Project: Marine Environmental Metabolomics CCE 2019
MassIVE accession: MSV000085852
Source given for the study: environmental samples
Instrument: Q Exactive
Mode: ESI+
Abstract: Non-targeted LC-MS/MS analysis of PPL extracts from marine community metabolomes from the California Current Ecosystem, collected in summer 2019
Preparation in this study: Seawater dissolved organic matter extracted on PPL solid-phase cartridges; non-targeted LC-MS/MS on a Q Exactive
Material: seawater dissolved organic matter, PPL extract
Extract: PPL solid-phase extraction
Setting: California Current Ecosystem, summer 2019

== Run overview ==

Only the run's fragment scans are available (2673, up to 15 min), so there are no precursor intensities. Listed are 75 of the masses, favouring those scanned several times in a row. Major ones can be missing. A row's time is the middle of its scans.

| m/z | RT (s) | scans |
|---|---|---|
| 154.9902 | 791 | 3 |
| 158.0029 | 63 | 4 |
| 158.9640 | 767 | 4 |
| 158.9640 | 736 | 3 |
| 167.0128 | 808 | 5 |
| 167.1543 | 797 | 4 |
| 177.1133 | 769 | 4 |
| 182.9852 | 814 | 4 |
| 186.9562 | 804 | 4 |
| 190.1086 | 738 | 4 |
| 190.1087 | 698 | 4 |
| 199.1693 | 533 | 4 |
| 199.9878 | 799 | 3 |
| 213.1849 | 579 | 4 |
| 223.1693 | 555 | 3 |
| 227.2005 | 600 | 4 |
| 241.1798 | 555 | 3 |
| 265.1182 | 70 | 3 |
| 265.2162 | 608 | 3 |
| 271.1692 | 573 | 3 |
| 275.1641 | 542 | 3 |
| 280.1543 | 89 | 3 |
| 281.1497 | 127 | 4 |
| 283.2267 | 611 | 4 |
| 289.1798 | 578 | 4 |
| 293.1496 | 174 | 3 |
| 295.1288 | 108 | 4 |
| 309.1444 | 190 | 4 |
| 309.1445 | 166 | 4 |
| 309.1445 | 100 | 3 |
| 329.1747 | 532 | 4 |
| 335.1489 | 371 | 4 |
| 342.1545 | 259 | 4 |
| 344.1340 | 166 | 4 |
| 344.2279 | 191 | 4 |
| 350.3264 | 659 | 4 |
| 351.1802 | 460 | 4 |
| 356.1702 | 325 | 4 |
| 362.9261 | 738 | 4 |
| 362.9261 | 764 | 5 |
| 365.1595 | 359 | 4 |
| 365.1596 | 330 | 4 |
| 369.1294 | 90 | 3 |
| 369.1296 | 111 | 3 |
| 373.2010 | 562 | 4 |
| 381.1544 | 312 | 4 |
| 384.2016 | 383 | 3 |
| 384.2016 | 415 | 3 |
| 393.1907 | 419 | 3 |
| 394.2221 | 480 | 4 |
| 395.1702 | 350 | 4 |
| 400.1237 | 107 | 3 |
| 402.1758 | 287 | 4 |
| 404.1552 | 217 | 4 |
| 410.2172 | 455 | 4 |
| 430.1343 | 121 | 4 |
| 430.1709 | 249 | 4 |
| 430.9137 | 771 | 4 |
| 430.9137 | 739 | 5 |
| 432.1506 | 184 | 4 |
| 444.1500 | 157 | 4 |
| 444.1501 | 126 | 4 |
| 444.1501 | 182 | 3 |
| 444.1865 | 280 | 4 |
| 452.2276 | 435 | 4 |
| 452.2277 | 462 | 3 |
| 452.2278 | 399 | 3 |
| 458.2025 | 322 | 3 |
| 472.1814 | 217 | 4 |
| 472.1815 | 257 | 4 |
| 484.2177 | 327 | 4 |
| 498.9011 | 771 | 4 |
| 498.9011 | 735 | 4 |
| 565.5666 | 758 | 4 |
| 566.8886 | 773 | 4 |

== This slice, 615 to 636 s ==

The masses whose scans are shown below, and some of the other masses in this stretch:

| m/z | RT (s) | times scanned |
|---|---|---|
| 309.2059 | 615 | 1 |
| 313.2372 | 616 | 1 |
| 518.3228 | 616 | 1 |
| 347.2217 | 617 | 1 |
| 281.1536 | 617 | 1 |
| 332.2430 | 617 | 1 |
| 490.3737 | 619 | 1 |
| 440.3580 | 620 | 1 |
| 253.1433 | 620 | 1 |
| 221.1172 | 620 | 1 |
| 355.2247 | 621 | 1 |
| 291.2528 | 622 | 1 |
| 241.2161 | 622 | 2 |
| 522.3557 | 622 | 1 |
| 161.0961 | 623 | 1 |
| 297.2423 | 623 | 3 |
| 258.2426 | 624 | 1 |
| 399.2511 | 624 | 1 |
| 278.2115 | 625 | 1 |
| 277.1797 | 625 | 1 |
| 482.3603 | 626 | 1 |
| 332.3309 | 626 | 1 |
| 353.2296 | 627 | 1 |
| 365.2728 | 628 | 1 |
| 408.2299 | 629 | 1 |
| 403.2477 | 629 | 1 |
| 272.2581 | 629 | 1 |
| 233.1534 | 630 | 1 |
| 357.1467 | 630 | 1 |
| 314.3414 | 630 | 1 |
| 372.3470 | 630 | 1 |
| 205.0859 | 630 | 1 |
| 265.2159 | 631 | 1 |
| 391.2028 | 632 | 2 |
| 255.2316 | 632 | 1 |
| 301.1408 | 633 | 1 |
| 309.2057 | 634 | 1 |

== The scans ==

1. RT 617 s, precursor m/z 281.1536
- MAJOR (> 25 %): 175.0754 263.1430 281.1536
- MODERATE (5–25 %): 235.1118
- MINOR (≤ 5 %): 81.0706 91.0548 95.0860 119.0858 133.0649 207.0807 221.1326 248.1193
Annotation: Assigned product ions: 263.1430 C19H19O+, 235.1118 C17H15O+, 175.0754 C11H11O2+. Composition C19H21O2+; not identified further. Confidence 1.00.

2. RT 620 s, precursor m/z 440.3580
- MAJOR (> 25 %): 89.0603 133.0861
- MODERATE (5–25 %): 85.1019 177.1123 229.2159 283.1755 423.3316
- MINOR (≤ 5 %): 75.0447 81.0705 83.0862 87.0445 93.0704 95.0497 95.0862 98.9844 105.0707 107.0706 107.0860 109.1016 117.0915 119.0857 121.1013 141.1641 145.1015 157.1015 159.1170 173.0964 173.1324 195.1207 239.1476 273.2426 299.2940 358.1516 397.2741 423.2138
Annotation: Fragment formulas: 133.0861 C6H13O3+, 89.0603 C4H9O2+, 85.1019 C6H13+. Likely formula C22H46O7 ([M+NH4]+, ion C22H50NO7+). Confidence 0.99.
Structure candidates for C22H46O7 [M+NH4]+, most likely first: CCCCCCCCCCOCCOCCOCCOCCOCCOCCO (0.44); CC(C)CCCCCCCOCCOCCOCCOCCOCCOCCO (0.05); something else (0.51)

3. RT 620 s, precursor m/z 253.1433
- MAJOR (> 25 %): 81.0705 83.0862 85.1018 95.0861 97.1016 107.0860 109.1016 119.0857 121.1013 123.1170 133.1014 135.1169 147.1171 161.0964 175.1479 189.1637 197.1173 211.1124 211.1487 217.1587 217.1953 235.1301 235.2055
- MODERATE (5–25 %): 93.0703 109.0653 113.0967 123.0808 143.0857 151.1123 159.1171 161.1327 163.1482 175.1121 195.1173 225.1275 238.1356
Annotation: Fragments: 133.1014 C10H13+, 95.0861 C7H11+, 81.0705 C6H9+. Likely formula C14H20O4 ([M+H]+, ion C14H21O4+). Confidence 0.92.

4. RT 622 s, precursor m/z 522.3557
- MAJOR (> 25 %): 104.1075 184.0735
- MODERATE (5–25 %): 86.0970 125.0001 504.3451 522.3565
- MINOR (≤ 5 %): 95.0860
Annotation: Assigned ions: 184.0735 C5H15NO4P+, 104.1075 C5H14NO+, 86.0970 C5H12N+. LPC 18:1, C26H52NO7P, [M+H]+; lysophosphatidylcholine by its class-specific fragments.

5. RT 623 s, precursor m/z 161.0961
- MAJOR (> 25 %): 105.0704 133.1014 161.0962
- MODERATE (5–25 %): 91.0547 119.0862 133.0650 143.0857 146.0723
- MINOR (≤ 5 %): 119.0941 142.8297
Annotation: Peaks explained: 133.1014 C10H13+, 105.0704 C8H9+. Composition C11H13O+; not identified further. Confidence 1.00.

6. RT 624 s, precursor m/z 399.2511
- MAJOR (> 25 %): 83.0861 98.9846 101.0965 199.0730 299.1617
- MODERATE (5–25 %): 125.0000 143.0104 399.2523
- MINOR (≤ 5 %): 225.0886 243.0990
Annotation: Assigned product ions: 199.0730 C6H16O5P+, 101.0965 C6H13O+, 98.9846 H4O4P+, 83.0861 C6H11+. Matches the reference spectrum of Tri(butoxyethyl)phosphate. Formula C18H39O7P, ion [M+H]+, structure CCCCOCCOP(=O)(OCCOCCCC)OCCOCCCC. A positional isomer or stereoisomer could give the same spectrum.

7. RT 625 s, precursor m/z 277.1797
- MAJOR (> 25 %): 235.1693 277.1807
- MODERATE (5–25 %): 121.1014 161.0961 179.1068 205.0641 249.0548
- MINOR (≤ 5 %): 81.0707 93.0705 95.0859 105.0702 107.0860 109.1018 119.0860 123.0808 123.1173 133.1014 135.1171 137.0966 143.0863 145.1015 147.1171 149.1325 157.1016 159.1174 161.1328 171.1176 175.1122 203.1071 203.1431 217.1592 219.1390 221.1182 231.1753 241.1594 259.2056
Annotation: Assigned ions: 235.1693 C15H23O2+, 179.1068 C11H15O2+, 161.0961 C11H13O+, 121.1014 C9H13+, 109.1018 C8H13+, 95.0859 C7H11+. Composition C17H25O3+; not identified further. Confidence 1.00.

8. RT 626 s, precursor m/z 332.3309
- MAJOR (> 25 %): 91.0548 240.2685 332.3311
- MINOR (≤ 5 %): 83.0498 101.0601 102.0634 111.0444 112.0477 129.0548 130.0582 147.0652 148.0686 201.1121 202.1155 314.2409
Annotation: Peaks explained: 240.2685 C16H34N+, 91.0548 C7H7+. [M]+ of C23H42N: Benzyl-dimethyl-tetradecylammonium, CCCCCCCCCCCCCC[N+](C)(C)Cc1ccccc1, or an isomer much like it. Confidence 0.96. Class: Benzene and substituted derivatives.

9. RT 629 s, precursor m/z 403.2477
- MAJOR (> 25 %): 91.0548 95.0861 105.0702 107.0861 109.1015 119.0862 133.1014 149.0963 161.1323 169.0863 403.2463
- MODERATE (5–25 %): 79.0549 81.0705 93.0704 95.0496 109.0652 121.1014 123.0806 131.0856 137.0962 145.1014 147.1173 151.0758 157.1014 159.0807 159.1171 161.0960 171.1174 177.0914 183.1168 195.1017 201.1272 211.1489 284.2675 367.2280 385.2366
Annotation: Assigned ions: 161.1323 C12H17+, 133.1014 C10H13+, 95.0861 C7H11+. Composition C24H35O5+; not identified further. Confidence 1.00.

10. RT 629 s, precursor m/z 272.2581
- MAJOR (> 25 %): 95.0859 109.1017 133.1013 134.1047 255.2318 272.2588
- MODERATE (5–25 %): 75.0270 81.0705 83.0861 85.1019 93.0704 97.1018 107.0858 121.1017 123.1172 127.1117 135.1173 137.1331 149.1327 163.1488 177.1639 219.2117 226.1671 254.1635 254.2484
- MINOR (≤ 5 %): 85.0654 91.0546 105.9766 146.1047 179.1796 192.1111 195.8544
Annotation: Fragment formulas: 255.2318 C16H31O2+, 133.1013 C10H13+, 123.1172 C9H15+, 109.1017 C8H13+, 95.0859 C7H11+, 81.0705 C6H9+. Composition C16H34NO2+; not identified further. Confidence 0.99.

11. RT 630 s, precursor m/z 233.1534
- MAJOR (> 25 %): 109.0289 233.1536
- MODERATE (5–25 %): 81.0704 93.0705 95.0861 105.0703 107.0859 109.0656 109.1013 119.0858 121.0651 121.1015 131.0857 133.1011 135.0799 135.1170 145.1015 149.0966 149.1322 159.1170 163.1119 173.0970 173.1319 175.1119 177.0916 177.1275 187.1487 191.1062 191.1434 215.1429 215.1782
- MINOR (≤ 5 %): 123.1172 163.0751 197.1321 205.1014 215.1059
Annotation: Peaks explained: 191.1434 C13H19O+, 159.1170 C12H15+, 109.0289 C6H5O2+, 107.0859 C8H11+. Composition C15H21O2+; not identified further. Confidence 1.00.

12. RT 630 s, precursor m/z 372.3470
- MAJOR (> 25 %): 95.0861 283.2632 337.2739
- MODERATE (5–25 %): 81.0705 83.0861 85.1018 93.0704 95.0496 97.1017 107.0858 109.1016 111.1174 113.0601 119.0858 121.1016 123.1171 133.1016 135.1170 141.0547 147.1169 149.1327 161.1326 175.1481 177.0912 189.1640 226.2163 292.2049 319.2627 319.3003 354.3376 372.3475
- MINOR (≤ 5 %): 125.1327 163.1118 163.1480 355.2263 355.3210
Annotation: Peaks explained: 283.2632 C18H35O2+, 97.1017 C7H13+, 95.0861 C7H11+, 81.0705 C6H9+. Composition C22H46NO3+; not identified further. Confidence 0.94.

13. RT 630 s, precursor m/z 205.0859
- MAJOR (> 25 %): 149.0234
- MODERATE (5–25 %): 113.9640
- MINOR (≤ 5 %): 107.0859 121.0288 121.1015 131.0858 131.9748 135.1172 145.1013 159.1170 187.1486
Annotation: Assigned product ions: 149.0234 C8H5O3+, 121.1015 C9H13+. Composition C12H13O3+; not identified further. Confidence 1.00.

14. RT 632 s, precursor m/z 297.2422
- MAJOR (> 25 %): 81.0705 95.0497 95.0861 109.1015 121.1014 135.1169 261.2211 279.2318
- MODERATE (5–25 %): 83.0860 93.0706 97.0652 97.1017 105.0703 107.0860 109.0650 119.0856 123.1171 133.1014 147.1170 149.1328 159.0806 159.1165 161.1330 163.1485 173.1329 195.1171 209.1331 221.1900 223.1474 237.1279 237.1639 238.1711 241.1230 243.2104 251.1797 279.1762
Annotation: Assigned product ions: 279.2318 C18H31O2+, 121.1014 C9H13+, 109.1015 C8H13+, 95.0861 C7H11+, 95.0497 C6H7O+, 81.0705 C6H9+. Composition C18H33O3+; not identified further. Confidence 1.00.

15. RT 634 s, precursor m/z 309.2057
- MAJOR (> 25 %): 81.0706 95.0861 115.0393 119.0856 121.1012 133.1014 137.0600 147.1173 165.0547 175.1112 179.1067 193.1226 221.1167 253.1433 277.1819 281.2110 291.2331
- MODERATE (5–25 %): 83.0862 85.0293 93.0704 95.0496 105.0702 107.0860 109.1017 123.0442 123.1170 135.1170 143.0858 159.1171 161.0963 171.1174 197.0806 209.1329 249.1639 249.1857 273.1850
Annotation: Fragment formulas: 193.1226 C12H17O2+, 115.0393 C5H7O3+. Composition C18H29O4+; not identified further. Confidence 1.00.

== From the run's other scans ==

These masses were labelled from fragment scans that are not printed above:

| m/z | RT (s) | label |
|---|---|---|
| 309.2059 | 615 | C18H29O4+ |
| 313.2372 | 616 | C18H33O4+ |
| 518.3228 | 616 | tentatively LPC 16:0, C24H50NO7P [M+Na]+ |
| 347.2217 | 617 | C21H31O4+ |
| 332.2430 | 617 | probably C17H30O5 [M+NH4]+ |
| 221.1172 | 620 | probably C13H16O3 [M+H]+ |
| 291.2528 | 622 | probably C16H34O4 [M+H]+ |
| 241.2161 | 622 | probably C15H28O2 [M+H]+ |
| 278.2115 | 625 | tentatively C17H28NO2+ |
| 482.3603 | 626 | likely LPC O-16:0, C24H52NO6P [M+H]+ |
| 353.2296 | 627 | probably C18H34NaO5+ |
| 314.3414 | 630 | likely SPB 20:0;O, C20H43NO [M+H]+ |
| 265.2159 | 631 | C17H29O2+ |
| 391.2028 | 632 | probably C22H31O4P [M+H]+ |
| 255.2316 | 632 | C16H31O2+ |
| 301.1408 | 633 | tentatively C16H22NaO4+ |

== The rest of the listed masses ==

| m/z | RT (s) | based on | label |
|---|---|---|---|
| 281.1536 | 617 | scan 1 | C19H21O2+ |
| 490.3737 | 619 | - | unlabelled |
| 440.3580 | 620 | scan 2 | probably C22H46O7 [M+NH4]+ |
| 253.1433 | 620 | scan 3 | probably C14H20O4 [M+H]+ |
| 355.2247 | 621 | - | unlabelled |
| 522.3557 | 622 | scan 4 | LPC 18:1, C26H52NO7P [M+H]+ |
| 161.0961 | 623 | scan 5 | C11H13O+ |
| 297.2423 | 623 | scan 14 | C18H33O3+ |
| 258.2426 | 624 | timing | probably [M+NH4]+ of the molecule that gives 241.2161 (C15H28O2) |
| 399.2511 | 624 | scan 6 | putatively Tri(butoxyethyl)phosphate, C18H39O7P [M+H]+, usually a lab contaminant |
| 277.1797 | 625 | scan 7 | C17H25O3+ |
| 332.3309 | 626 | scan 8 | Benzyl-dimethyl-tetradecylammonium or an isomer, C23H42N [M]+, usually a lab contaminant |
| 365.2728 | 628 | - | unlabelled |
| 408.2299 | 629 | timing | probably [M+NH4]+ of the molecule that gives 391.2028 (C22H31O4P) |
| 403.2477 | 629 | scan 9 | C24H35O5+ |
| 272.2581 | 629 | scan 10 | C16H34NO2+ |
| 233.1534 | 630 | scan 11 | C15H21O2+ |
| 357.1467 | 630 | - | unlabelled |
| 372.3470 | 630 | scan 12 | C22H46NO3+ |
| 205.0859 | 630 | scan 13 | C12H13O3+ |
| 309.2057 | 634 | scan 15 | C18H29O4+ |

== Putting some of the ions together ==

- At 622 s, 2 masses probably come from one molecule, C15H28O2: 241.2161 [M+H]+ and 258.2426 [M+NH4]+.
- At 632 s, 2 masses probably come from one molecule, C22H31O4P: 391.2028 [M+H]+ and 408.2299 [M+NH4]+.